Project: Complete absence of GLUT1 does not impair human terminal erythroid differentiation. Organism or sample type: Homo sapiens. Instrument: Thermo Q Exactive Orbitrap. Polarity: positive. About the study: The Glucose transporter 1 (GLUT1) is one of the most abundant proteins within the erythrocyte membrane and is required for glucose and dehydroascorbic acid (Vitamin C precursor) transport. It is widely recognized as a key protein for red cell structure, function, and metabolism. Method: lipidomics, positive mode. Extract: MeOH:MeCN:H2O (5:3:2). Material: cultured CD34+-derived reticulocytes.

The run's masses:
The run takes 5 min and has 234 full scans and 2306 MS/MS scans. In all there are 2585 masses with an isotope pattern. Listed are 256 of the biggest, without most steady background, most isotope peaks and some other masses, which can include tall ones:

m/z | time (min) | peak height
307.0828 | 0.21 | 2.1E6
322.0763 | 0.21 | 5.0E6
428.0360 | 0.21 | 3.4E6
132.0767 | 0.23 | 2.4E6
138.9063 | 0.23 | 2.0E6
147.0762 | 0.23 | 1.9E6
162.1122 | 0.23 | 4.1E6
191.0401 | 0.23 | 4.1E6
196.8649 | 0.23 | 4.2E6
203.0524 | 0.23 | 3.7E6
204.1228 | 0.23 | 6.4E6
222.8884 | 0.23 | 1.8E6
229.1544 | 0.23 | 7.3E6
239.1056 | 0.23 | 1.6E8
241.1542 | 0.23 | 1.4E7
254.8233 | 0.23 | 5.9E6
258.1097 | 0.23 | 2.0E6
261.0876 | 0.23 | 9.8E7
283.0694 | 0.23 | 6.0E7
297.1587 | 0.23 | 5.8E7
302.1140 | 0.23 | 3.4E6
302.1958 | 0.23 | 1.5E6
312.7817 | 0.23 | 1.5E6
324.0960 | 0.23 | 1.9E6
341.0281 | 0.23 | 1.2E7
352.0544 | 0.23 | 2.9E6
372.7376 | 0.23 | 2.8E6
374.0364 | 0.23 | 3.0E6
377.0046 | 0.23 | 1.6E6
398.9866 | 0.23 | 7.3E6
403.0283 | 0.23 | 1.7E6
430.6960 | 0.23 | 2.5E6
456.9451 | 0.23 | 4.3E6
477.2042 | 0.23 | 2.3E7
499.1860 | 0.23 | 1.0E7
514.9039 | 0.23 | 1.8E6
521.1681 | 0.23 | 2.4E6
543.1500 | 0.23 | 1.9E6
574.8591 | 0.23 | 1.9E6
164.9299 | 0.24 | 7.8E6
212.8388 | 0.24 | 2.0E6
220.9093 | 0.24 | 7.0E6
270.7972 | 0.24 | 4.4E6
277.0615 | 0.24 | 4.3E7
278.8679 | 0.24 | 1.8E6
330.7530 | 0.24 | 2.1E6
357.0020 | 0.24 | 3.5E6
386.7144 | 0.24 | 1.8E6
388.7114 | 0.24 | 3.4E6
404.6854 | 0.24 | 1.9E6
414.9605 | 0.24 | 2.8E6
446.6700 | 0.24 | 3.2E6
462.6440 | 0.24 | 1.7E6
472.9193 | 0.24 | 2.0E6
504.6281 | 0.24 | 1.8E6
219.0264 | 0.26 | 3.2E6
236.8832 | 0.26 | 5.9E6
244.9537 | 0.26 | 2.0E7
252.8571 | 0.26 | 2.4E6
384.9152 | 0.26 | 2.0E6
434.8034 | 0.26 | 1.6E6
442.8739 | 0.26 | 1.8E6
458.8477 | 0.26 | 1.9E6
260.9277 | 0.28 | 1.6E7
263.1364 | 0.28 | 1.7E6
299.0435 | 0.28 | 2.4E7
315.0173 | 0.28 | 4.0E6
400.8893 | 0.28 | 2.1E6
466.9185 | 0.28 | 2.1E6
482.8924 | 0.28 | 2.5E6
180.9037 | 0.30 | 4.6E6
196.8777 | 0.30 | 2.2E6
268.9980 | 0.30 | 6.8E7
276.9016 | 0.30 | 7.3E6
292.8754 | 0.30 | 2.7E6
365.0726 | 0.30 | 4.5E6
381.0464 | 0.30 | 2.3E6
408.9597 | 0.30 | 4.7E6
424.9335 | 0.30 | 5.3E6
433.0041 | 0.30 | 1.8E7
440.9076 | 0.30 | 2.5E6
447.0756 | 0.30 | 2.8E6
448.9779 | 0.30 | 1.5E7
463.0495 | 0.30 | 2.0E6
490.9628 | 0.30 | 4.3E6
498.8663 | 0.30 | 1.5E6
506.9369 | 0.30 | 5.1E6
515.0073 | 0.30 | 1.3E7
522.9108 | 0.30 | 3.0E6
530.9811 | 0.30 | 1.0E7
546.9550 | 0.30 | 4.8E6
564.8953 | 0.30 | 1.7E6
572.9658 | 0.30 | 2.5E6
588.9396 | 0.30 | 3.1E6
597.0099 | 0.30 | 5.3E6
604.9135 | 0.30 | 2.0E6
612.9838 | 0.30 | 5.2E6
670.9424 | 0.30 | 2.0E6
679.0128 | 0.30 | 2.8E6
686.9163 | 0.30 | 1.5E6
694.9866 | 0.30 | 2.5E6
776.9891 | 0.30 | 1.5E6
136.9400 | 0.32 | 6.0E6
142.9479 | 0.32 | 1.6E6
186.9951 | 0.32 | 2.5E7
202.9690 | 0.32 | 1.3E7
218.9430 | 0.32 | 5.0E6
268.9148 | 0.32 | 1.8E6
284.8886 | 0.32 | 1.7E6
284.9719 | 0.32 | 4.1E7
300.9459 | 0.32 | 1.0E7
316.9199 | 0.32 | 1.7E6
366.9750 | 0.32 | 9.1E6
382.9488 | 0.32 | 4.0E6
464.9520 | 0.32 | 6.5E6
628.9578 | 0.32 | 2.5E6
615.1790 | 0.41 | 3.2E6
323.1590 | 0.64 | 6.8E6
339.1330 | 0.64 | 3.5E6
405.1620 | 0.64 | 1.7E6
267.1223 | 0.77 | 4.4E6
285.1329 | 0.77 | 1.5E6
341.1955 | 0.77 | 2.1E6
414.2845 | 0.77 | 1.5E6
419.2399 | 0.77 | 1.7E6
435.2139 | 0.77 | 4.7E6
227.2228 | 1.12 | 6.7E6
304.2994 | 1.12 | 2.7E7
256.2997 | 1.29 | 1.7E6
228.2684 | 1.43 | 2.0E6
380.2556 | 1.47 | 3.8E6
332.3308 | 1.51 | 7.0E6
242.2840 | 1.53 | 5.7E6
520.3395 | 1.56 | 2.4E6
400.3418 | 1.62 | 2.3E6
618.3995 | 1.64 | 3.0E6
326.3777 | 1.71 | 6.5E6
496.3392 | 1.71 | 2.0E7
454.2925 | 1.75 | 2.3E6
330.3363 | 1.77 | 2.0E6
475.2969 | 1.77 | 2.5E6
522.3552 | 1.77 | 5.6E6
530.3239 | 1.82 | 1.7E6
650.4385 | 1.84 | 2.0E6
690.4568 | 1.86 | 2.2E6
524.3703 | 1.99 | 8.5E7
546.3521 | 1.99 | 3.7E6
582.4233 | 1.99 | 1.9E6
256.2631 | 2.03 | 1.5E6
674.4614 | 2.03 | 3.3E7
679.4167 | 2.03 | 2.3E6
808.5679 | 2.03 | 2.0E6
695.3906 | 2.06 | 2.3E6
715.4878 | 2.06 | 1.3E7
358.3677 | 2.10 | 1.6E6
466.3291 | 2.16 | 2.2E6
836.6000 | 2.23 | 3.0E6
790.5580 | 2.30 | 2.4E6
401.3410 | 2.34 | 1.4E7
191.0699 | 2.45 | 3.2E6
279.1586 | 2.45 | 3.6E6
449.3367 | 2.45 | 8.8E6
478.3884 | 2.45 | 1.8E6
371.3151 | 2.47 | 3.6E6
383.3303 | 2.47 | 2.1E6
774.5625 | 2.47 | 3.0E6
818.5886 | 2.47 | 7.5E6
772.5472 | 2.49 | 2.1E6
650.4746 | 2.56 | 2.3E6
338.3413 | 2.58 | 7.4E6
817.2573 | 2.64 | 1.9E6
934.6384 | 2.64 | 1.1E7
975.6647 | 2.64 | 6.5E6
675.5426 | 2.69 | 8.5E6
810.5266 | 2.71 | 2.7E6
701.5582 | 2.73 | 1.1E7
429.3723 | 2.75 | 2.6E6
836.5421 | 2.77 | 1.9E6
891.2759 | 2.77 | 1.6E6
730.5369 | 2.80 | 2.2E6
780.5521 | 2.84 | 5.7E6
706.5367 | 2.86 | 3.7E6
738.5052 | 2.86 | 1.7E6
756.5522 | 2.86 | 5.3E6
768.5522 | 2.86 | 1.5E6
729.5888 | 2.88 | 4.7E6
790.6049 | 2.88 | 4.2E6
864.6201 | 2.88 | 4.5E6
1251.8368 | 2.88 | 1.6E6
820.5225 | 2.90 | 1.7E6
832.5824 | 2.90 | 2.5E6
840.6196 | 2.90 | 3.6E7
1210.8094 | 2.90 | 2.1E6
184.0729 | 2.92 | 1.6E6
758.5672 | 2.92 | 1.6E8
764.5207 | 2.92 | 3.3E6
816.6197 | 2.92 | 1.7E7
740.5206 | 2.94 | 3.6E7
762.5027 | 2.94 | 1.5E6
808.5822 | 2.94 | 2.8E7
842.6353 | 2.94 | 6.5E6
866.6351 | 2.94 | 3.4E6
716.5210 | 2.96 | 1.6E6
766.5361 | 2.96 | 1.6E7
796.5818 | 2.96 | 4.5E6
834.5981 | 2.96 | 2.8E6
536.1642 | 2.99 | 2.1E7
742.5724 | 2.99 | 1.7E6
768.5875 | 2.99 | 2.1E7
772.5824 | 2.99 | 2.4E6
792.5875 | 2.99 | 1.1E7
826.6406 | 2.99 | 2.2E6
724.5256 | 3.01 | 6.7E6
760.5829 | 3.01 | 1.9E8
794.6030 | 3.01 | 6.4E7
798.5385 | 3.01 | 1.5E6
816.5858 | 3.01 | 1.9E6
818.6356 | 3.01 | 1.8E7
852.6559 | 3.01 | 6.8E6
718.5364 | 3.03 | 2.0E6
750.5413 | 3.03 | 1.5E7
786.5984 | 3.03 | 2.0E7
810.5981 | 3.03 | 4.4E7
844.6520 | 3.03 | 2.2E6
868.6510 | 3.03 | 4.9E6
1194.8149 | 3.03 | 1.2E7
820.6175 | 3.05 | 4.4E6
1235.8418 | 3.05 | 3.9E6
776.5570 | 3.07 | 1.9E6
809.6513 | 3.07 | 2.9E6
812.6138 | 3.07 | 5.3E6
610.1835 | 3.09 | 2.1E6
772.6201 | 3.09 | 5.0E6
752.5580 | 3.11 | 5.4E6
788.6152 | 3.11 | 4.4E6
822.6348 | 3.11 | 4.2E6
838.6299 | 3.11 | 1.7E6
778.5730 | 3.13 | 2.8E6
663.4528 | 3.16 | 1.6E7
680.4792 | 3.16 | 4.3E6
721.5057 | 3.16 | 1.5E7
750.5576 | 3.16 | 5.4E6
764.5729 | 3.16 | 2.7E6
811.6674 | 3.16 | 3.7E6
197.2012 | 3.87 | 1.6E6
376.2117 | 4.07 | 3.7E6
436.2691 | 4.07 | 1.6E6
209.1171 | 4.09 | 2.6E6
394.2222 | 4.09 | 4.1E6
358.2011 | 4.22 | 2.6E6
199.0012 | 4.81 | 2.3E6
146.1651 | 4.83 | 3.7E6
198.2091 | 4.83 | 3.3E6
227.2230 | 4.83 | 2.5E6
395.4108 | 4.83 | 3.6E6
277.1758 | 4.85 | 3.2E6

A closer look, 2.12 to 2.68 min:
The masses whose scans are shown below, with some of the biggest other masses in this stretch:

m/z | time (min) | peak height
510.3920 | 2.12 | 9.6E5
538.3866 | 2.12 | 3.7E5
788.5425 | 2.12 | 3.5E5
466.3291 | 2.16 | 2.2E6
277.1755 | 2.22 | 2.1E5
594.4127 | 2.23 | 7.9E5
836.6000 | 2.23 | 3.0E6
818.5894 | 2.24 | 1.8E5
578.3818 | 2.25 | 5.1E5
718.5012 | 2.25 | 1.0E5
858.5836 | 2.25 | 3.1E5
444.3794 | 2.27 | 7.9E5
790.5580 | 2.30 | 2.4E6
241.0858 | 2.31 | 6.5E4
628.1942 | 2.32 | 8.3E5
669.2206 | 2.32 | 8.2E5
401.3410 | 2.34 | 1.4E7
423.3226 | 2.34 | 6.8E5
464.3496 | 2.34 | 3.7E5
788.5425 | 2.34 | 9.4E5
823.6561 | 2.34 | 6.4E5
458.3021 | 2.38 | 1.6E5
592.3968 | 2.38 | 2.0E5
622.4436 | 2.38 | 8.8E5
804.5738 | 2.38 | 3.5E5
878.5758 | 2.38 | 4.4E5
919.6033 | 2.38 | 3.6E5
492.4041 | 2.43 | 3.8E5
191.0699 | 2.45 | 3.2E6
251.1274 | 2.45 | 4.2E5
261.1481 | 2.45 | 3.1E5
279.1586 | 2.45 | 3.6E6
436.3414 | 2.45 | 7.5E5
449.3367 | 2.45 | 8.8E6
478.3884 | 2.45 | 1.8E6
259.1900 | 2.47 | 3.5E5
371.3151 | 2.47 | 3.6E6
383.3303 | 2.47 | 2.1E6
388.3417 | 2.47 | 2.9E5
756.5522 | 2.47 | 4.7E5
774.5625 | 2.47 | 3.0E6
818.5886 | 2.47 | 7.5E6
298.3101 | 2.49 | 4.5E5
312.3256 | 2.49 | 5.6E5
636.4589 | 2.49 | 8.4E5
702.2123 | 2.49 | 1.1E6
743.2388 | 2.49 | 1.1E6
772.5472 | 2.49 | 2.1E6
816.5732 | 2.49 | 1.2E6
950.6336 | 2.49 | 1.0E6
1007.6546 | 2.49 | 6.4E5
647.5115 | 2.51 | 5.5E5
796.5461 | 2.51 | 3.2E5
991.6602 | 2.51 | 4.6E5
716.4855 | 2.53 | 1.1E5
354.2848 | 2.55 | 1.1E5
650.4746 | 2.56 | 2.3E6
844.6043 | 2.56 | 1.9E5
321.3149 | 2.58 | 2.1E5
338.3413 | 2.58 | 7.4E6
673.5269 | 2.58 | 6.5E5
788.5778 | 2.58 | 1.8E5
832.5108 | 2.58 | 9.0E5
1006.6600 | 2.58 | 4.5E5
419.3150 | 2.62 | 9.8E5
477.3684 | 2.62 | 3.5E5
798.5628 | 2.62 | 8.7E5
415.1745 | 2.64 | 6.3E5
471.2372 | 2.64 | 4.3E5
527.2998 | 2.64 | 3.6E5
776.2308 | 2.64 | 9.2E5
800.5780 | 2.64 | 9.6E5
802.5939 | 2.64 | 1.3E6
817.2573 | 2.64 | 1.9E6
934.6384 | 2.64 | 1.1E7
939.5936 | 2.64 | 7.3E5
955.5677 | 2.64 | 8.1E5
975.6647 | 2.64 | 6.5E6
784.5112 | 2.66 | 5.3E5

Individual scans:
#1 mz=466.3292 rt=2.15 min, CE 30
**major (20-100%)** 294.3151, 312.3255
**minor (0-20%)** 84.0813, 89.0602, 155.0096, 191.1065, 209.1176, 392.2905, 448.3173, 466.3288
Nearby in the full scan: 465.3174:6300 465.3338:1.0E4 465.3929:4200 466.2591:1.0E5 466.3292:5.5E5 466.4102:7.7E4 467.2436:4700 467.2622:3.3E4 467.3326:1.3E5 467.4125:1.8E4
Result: C23H49NO6P+; most likely C23H48NO6P as [M+H]+. No structure assigned. Class: Glycerophospholipids.
Fragment ions:
- 466.3288 = precursor
- 294.3151 = C20H40N+ loss of C3H9O6P
- 209.1176 = C12H17O3+
- 191.1065 = C12H15O2+
- 84.0813 = C5H10N+

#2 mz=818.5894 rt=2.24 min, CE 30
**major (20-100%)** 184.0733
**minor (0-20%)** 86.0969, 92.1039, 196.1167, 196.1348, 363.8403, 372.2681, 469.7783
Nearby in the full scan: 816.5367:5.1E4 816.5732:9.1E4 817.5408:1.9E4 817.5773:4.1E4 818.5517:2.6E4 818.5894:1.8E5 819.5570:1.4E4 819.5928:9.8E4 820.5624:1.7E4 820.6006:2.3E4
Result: Likely the lipid PC 36:2;O2 (C44H84NO10P, [M+H]+).
Fragment ions:
- 196.1348 = C11H18NO2+
- 184.0733 = C5H15NO4P+
- 86.0969 = C5H12N+

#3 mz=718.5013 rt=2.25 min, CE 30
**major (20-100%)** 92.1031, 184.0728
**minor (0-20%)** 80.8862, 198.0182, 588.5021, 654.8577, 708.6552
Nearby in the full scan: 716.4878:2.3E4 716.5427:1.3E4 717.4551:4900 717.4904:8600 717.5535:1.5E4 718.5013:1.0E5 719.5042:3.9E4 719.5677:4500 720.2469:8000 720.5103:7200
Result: C38H73NO9P+; most likely C38H74NO10P as [M+H-H2O]+. No structure assigned. Class: Glycerophospholipids.
Fragment ions:
- 588.5021 = C37H66NO4+

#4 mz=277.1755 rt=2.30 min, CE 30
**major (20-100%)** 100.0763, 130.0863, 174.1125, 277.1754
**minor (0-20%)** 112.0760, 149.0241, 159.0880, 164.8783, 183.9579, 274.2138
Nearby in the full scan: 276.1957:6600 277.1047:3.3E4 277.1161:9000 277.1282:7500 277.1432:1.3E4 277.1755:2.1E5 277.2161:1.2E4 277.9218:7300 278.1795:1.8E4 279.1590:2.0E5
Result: Tentative composition C12H25N2O5+.
Fragment ions:
- 277.1754 = precursor
- 174.1125 = C8H16NO3+ loss of C4H9NO2
- 149.0241 = C8H5O3+
- 130.0863 = C6H12NO2+ loss of C6H13NO3
- 112.0760 = C6H10NO+ loss of C6H15NO4
- 100.0763 = C5H10NO+ loss of C7H15NO4

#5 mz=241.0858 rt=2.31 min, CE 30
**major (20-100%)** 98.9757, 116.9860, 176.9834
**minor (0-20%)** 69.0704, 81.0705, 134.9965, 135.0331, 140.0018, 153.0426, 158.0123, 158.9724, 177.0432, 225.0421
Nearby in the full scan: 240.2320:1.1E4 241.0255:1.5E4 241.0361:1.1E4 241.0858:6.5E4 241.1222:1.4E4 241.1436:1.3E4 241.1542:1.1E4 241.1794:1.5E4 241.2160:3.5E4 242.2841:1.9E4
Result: Probably not a sample metabolite as such: calcium adduct ion, CaC9H17N2O3+. The spectrum may be mixed.

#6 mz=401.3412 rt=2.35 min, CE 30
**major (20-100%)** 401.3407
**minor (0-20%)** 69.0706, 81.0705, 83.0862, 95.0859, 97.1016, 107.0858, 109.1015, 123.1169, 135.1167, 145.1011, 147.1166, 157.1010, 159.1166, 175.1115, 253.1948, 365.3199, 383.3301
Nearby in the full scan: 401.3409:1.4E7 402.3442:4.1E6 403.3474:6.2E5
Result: 7-Oxocholesterol, C27H44O2, [M+H]+, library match (level 2). SMILES CC(C)CCCC(C)C1CCC2C3C(=O)C=C4CC(O)CCC4(C)C3CCC12C Stereochemistry is not determined. Compound class: Steroids and steroid derivatives.
Fragment ions:
- 401.3407 = precursor
- 365.3199 = C27H41+ loss of 2 H2O
- 175.1115 = C12H15O+
- 159.1166 = C12H15+
- 157.1010 = C12H13+
- 147.1166 = C11H15+
- 145.1011 = C11H13+
- 135.1167 = C10H15+
- 123.1169 = C9H15+
- 109.1015 = C8H13+
- 107.0858 = C8H11+
- 95.0859 = C7H11+
- 83.0862 = C6H11+
- 81.0705 = C6H9+
- 69.0706 = C5H9+

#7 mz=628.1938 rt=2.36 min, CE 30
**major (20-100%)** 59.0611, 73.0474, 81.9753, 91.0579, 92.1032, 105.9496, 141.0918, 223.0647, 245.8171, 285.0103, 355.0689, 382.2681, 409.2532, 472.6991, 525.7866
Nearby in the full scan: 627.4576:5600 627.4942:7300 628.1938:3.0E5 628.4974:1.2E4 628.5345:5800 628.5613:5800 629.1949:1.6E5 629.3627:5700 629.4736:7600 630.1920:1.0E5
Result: Likely siloxane background ion. This scan alone may not settle the call.

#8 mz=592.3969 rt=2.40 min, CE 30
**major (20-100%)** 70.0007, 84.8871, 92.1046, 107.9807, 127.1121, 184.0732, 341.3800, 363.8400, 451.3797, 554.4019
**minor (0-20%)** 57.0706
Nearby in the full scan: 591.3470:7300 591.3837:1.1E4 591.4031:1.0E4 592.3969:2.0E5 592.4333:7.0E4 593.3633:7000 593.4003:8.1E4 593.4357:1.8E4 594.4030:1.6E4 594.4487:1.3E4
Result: Ion formula C30H59NO8P+; adduct and structure open. Class: Glycerophospholipids.
Fragment ions:
- 451.3797 = C28H51O4+ loss of C2H8NO4P
- 341.3800 = C23H49O+
- 184.0732 = C5H15NO4P+
- 127.1121 = C8H15O+
- 57.0706 = C4H9+

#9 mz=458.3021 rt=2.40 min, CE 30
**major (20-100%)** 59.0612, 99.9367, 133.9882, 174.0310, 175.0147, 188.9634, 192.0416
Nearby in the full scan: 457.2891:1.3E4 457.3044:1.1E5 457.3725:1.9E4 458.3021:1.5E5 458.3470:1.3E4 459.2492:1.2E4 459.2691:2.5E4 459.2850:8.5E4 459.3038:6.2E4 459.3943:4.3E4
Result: Candidate ion formulas, none certain: C26H40N3O4+, score 0.12.

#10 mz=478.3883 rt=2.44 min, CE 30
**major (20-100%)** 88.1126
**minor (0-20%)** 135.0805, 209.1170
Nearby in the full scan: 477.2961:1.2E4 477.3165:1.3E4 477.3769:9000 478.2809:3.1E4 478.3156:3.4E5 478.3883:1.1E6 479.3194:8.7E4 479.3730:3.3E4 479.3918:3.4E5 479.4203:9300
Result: Tentative composition C29H52NO4+. Class: Steroids and steroid derivatives.
Fragment ions:
- 209.1170 = C12H17O3+
- 135.0805 = C9H11O+
- 88.1126 = C5H14N+

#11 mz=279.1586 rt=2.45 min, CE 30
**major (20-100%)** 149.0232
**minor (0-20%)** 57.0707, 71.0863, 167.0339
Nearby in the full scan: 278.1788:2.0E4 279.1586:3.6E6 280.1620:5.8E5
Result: Tentatively MEHP, CCCCC(CC)COC(=O)c1ccccc1C(=O)O (C16H22O4, [M+H]+). Class: Benzene and substituted derivatives.
Fragment ions:
- 167.0339 = C8H7O4+ loss of C8H16
- 149.0232 = C8H5O3+ loss of C8H18O
- 71.0863 = C5H11+
- 57.0707 = C4H9+
Ranked candidates for C16H22O4 [M+H]+:
- MEHP, CCCCC(CC)COC(=O)c1ccccc1C(=O)O 0.58
- Octyl hydrogen phthalate, CCCCCCCCOC(=O)c1ccccc1C(=O)O 0.04
- something else 0.38

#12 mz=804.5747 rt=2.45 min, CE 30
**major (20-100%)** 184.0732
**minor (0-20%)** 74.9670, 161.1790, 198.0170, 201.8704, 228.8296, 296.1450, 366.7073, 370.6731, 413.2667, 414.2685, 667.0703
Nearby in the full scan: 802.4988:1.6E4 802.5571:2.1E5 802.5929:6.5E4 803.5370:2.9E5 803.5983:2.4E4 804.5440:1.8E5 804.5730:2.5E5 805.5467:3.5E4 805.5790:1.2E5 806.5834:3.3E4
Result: Tentative composition C43H83NO10P+. Class: Glycerophospholipids.
Fragment ions:
- 413.2667 = C19H42O7P+
- 296.1450 = C22H18N+
- 198.0170 = C4H9NO6P+
- 184.0732 = C5H15NO4P+

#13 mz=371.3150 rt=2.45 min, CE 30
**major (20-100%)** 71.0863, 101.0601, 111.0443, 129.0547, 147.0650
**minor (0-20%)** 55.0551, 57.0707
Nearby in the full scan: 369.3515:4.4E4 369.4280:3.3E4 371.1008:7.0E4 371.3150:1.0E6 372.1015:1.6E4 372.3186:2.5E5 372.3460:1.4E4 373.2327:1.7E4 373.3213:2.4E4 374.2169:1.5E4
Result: [M+H]+, C22H42O4, CCCCC(CC)COC(=O)CCCCC(=O)OCC(CC)CCCC, Di(2-ethylhexyl) adipate [level 2] A positional isomer or stereoisomer could give the same spectrum. Belongs to Lipids and lipid-like molecules / Fatty Acyls.
Fragment ions:
- 147.0650 = C6H11O4+
- 129.0547 = C6H9O3+
- 111.0443 = C6H7O2+
- 101.0601 = C5H9O2+
- 71.0863 = C5H11+
- 57.0707 = C4H9+ from *CCCC
- 55.0551 = C4H7+

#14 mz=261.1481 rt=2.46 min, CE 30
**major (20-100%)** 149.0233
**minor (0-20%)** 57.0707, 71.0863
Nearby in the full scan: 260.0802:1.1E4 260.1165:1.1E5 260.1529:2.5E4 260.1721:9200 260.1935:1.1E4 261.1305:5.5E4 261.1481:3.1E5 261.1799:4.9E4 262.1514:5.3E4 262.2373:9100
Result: Ion formula C16H21O3+; adduct and structure open. Class: Benzene and substituted derivatives.
Fragment ions:
- 149.0233 = C8H5O3+ loss of C8H16
- 71.0863 = C5H11+ loss of C11H10O3
- 57.0707 = C4H9+

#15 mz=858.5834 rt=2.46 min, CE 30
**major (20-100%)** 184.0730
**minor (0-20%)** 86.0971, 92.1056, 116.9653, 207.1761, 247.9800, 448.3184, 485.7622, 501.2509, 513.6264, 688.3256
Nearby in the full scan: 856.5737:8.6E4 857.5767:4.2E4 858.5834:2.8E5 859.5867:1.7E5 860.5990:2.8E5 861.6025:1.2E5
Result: Tentative composition C46H85NO11P+.
Fragment ions:
- 448.3184 = C23H47NO5P+
- 247.9800 = C3H7NO10P+
- 184.0730 = C5H15NO4P+
- 86.0971 = C5H12N+

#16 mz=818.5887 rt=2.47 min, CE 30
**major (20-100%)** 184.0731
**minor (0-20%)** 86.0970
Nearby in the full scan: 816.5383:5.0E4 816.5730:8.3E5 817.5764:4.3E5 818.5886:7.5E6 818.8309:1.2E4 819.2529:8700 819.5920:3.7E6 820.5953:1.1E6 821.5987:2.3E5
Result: Tentatively the lipid PC 36:2;O2 (C44H84NO10P, [M+H]+).
Fragment ions:
- 184.0731 = C5H15NO4P+
- 86.0970 = C5H12N+

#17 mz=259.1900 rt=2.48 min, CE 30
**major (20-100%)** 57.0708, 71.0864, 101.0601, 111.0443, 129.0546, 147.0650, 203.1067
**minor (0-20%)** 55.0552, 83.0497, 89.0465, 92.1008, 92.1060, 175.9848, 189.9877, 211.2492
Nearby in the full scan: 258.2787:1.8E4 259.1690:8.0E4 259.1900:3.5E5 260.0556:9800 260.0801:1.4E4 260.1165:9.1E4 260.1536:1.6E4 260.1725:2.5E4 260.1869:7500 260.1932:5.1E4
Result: [M+H]+ of C14H26O4; probably Mono(2-ethylhexyl) adipate, CCCCC(CC)COC(=O)CCCCC(=O)O or a near isomer. Class: Fatty Acyls.
Fragment ions:
- 147.0650 = C6H11O4+ loss of C8H16
- 129.0546 = C6H9O3+ loss of C8H18O
- 111.0443 = C6H7O2+
- 101.0601 = C5H9O2+ loss of C9H18O2
- 83.0497 = C5H7O+ loss of C9H20O3
- 71.0864 = C5H11+ loss of C9H16O4
- 57.0708 = C4H9+
- 55.0552 = C4H7+
Ranked candidates for C14H26O4 [M+H]+:
- Mono(2-ethylhexyl) adipate, CCCCC(CC)COC(=O)CCCCC(=O)O 0.40
- Diisobutyl adipate, CC(C)COC(=O)CCCCC(=O)OCC(C)C 0.04
- something else 0.56

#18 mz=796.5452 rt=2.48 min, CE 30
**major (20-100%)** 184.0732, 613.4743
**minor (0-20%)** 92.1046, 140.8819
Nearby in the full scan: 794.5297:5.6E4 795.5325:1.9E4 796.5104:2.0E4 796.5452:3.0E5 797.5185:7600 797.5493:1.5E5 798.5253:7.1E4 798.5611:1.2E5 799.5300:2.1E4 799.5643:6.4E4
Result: C44H79NO9P+; most likely C44H78NO9P as [M+H]+. No structure assigned. This scan alone may not settle the call.
Fragment ions:
- 613.4743 = C39H66O3P+ loss of C5H13NO6
- 184.0732 = C5H15NO4P+

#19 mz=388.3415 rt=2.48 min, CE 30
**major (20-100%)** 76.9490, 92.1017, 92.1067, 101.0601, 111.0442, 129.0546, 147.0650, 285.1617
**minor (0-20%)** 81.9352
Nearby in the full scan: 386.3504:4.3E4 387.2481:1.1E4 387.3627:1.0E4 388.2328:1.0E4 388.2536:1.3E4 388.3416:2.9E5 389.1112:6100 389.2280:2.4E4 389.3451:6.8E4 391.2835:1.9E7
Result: Elutes with scan 13, and together they fit one molecule, C22H42O4, as [M+H]+ there and [M+NH4]+ here. Likely Di(2-ethylhexyl) adipate, CCCCC(CC)COC(=O)CCCCC(=O)OCC(CC)CCCC (C22H42O4, [M+NH4]+). Class: Fatty Acyls. Another ion of the same compound would help confirm this.
Fragment ions:
- 147.0650 = C6H11O4+
- 129.0546 = C6H9O3+
- 111.0442 = C6H7O2+
- 101.0601 = C5H9O2+

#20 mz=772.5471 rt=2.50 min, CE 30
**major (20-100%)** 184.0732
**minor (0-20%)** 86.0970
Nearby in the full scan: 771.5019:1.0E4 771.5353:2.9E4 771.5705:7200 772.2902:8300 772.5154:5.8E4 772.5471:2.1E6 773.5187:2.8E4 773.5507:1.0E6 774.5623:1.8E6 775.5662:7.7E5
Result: Likely the lipid PC 34:3;O (C42H78NO9P, [M+H]+).
Fragment ions:
- 184.0732 = C5H15NO4P+
- 86.0970 = C5H12N+

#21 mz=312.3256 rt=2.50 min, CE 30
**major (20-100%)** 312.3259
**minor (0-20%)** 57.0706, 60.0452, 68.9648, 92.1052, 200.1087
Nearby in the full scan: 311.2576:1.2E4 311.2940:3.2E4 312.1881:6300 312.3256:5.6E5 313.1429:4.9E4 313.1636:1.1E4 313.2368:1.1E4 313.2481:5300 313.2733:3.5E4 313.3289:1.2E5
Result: Ion formula C20H42NO+; adduct and structure open.
Fragment ions:
- 312.3259 = precursor
- 60.0452 = C2H6NO+
- 57.0706 = C4H9+

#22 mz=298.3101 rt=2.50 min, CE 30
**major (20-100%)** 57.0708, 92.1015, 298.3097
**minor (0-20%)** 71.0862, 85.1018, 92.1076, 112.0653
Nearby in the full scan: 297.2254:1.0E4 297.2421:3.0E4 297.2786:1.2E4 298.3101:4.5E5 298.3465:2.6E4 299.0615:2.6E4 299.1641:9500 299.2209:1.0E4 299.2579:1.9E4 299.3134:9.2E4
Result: Ion formula C19H40NO+; adduct and structure open. This scan alone may not settle the call.

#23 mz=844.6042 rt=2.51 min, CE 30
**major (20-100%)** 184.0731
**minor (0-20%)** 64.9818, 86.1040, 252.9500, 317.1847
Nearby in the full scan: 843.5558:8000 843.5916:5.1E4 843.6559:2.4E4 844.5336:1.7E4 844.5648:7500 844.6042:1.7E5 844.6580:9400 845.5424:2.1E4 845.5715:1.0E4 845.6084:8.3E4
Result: Likely the lipid PC 38:3;O2 (C46H86NO10P, [M+H]+).
Fragment ions:
- 184.0731 = C5H15NO4P+

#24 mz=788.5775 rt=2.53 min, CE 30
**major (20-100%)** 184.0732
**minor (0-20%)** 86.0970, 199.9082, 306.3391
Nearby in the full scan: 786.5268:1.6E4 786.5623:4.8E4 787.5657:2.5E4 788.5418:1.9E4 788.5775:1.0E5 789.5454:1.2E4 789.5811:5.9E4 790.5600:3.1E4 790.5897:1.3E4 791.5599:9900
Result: C43H83NO9P+; most likely C43H82NO9P as [M+H]+. No structure assigned. Class: Glycerophospholipids.
Fragment ions:
- 184.0732 = C5H15NO4P+
- 86.0970 = C5H12N+

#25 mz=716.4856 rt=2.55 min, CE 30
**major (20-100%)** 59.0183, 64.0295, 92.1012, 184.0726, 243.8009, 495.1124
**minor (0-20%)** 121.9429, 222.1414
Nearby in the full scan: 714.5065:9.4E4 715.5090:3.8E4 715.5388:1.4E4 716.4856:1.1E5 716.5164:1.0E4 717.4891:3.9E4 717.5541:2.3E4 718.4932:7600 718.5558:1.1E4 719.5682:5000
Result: C38H71NO9P+; most likely C38H72NO10P as [M+H-H2O]+. No structure assigned.

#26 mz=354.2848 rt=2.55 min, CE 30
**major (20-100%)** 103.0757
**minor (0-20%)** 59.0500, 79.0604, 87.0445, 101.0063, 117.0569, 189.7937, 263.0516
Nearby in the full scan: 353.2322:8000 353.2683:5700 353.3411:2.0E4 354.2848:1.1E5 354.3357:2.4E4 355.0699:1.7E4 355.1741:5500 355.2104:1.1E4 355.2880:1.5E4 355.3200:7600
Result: Tentative composition C17H40NO6+. Class: Organooxygen compounds. This scan alone may not settle the call.
Fragment ions:
- 103.0757 = C5H11O2+
- 87.0445 = C4H7O2+
- 59.0500 = C3H7O+
Ranked candidates for C17H36O6 [M+NH4]+:
- CCCCCCOCCOCCOCCOCCOCCOC 0.14
- something else 0.86

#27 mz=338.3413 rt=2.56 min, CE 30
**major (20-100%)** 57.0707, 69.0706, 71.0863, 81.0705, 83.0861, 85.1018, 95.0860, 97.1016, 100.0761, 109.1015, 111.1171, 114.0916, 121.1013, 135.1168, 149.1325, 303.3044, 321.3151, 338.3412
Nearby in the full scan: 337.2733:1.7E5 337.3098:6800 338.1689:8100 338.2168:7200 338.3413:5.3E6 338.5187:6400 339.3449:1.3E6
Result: C22H44NO+; most likely C22H43NO as [M+H]+. No structure assigned. Class: Fatty Acyls.
Fragment ions:
- 338.3412 = precursor
- 321.3151 = C22H41O+ loss of NH3
- 303.3044 = C22H39+ loss of H2O + NH3
- 149.1325 = C11H17+
- 135.1168 = C10H15+
- 121.1013 = C9H13+
- 114.0916 = C6H12NO+
- 111.1171 = C8H15+
- 109.1015 = C8H13+
- 100.0761 = C5H10NO+
- 97.1016 = C7H13+
- 95.0860 = C7H11+
- 85.1018 = C6H13+
- 83.0861 = C6H11+
- 81.0705 = C6H9+
- 71.0863 = C5H11+
- 69.0706 = C5H9+
- 57.0707 = C4H9+

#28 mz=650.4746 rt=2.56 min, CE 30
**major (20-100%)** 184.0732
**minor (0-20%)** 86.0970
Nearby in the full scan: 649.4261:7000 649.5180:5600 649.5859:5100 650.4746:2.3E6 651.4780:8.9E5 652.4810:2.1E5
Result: Ion formula C34H69NO8P+; adduct and structure open. Class: Glycerophospholipids.
Fragment ions:
- 184.0732 = C5H15NO4P+
- 86.0970 = C5H12N+

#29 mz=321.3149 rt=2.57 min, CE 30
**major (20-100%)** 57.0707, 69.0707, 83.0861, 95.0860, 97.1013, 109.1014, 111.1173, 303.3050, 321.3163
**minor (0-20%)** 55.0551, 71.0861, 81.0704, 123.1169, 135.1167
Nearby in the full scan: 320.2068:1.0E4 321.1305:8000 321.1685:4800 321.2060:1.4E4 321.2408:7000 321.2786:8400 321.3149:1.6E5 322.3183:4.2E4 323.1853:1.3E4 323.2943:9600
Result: Elutes with scan 27, and the two masses fit one molecule, C22H43NO, as [M+H]+ there and [M+H-NH3]+ here. That would make the ion C22H41O+.
Fragment ions:
- 321.3163 = precursor
- 303.3050 = C22H39+ loss of H2O
- 135.1167 = C10H15+ loss of C12H26O
- 123.1169 = C9H15+ loss of C13H26O
- 111.1173 = C8H15+
- 109.1014 = C8H13+
- 97.1013 = C7H13+
- 95.0860 = C7H11+
- 83.0861 = C6H11+
- 81.0704 = C6H9+
- 71.0861 = C5H11+
- 69.0707 = C5H9+
- 57.0707 = C4H9+
- 55.0551 = C4H7+

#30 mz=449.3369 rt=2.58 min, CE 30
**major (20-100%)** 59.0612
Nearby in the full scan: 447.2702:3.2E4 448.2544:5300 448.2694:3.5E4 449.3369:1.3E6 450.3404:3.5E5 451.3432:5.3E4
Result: Tentative composition C26H45N2O4+. This scan alone may not settle the call.
Fragment ions:
- 59.0612 = C2H7N2+

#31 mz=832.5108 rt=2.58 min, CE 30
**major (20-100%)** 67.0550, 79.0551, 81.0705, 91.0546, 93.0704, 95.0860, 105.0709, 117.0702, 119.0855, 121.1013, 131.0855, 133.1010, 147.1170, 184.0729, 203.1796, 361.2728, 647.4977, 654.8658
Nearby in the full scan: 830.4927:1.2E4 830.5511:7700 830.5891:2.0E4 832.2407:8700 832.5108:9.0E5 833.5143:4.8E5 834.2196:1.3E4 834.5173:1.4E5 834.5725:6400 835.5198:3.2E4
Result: Ion formula C46H75NO10P+; adduct and structure open.
Fragment ions:
- 203.1796 = C15H23+
- 147.1170 = C11H15+
- 133.1010 = C10H13+
- 131.0855 = C10H11+
- 121.1013 = C9H13+
- 119.0855 = C9H11+
- 117.0702 = C9H9+
- 105.0709 = C8H9+
- 95.0860 = C7H11+
- 93.0704 = C7H9+
- 91.0546 = C7H7+
- 81.0705 = C6H9+
- 79.0551 = C6H7+
- 67.0550 = C5H7+

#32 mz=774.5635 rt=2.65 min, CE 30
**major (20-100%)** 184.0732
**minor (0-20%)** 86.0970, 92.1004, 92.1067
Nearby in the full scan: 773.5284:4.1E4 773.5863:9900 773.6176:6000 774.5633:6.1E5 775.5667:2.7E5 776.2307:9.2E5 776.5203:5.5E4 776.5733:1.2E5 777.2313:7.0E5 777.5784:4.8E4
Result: Likely the lipid PC 34:2;O (C42H80NO9P, [M+H]+).
Fragment ions:
- 184.0732 = C5H15NO4P+
- 86.0970 = C5H12N+

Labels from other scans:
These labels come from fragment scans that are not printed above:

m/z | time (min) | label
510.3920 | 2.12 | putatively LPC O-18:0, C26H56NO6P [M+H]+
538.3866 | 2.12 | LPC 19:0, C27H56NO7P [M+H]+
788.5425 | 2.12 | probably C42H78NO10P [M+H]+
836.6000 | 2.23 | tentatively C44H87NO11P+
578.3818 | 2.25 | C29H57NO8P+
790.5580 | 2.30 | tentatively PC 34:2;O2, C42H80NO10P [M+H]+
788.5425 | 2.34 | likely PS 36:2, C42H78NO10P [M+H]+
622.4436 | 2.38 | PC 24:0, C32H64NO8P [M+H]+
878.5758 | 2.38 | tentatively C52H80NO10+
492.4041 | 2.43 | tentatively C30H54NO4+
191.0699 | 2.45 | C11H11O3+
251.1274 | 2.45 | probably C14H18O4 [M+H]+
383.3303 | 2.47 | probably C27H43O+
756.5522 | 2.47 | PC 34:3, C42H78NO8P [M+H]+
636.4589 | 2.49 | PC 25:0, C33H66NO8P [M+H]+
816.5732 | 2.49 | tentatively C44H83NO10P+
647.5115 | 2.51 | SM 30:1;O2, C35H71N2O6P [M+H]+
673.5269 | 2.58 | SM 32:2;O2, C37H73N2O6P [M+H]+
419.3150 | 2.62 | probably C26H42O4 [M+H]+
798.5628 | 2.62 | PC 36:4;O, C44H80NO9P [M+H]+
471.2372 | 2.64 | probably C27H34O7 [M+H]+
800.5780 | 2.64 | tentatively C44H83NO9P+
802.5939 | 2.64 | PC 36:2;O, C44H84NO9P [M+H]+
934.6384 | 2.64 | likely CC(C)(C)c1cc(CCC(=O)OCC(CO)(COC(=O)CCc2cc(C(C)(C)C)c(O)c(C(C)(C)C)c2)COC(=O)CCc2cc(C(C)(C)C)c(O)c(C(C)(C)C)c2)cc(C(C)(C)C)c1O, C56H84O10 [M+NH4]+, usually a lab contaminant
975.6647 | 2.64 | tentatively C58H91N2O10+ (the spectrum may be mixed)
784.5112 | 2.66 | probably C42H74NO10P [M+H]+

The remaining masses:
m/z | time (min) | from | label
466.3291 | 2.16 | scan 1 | probably C23H48NO6P [M+H]+
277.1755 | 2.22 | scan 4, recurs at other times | tentatively C12H25N2O5+ (perhaps background, or a peak's tail)
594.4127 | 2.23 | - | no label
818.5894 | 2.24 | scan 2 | likely PC 36:2;O2, C44H84NO10P [M+H]+
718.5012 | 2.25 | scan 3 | probably C38H74NO10P [M+H-H2O]+
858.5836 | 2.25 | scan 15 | tentatively C46H85NO11P+
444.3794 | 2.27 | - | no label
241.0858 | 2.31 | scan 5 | probably a calcium adduct ion
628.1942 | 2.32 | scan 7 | probably a siloxane background ion
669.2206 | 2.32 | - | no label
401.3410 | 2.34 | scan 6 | putatively 7-Oxocholesterol, C27H44O2 [M+H]+
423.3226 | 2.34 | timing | probably [M+Na]+ of the molecule that gives 401.3410 (putatively 7-Oxocholesterol)
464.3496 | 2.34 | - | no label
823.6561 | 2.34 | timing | probably [2M+Na]+ of the molecule that gives 401.3410 (putatively 7-Oxocholesterol)
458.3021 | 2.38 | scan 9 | no label
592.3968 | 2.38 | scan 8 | C30H59NO8P+
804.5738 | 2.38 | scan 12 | tentatively C43H83NO10P+
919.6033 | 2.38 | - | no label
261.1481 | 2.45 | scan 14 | C16H21O3+
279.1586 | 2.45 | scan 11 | tentatively MEHP, C16H22O4 [M+H]+, usually a lab contaminant
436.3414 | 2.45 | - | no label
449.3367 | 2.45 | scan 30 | tentatively C26H45N2O4+
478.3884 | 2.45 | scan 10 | tentatively C29H52NO4+
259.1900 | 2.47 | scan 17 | likely Mono(2-ethylhexyl) adipate or an isomer, C14H26O4 [M+H]+, usually a lab contaminant
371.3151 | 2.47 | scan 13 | putatively Di(2-ethylhexyl) adipate, C22H42O4 [M+H]+, usually a lab contaminant
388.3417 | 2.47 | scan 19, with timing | probably [M+NH4]+ of the molecule that gives 371.3151 (putatively Di(2-ethylhexyl) adipate), usually a lab contaminant
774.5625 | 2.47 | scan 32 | likely PC 34:2;O, C42H80NO9P [M+H]+
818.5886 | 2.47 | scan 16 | tentatively PC 36:2;O2, C44H84NO10P [M+H]+
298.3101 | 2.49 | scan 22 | probably C19H40NO+
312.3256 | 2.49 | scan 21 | C20H42NO+
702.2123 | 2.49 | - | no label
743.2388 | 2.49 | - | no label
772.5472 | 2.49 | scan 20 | likely PC 34:3;O, C42H78NO9P [M+H]+
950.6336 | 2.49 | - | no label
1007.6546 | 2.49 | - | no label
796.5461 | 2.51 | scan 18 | probably C44H78NO9P [M+H]+
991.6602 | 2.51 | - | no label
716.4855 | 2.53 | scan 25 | probably C38H72NO10P [M+H-H2O]+
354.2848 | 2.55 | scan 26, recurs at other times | tentatively C17H40NO6+ (perhaps background, or a peak's tail)
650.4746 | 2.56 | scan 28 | C34H69NO8P+
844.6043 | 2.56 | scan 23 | likely PC 38:3;O2, C46H86NO10P [M+H]+
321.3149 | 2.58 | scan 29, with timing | probably [M+H-NH3]+ of the molecule that gives 338.3413 (C22H43NO)
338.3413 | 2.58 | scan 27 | probably C22H43NO [M+H]+
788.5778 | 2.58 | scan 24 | probably C43H82NO9P [M+H]+
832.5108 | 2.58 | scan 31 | C46H75NO10P+
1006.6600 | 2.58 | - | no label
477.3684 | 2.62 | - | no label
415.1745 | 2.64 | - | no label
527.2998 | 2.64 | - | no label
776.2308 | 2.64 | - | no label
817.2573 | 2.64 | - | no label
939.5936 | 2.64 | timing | probably [M+Na]+ of the molecule that gives 934.6384 (C56H84O10), usually a lab contaminant
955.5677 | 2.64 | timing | probably [M+K]+ of the molecule that gives 934.6384 (C56H84O10), usually a lab contaminant

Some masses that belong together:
- At 2.34 min, 3 masses probably come from one molecule, putatively 7-Oxocholesterol (C27H44O2): 401.3410 [M+H]+, 423.3226 [M+Na]+ and 823.6561 [2M+Na]+.
- At 2.47 min, 2 masses probably come from one molecule, putatively Di(2-ethylhexyl) adipate (C22H42O4), usually a lab contaminant: 371.3151 [M+H]+ and 388.3417 [M+NH4]+.
- At 2.58 min, 2 masses probably come from one molecule, C22H43NO: 338.3413 [M+H]+ and 321.3149 [M+H-NH3]+.
- At 2.64 min, 3 masses probably come from one molecule, likely CC(C)(C)c1cc(CCC(=O)OCC(CO)(COC(=O)CCc2cc(C(C)(C)C)c(O)c(C(C)(C)C)c2)COC(=O)CCc2cc(C(C)(C)C)c(O)c(C(C)(C)C)c2)cc(C(C)(C)C)c1O (C56H84O10), usually a lab contaminant: 934.6384 [M+NH4]+, 939.5936 [M+Na]+ and 955.5677 [M+K]+.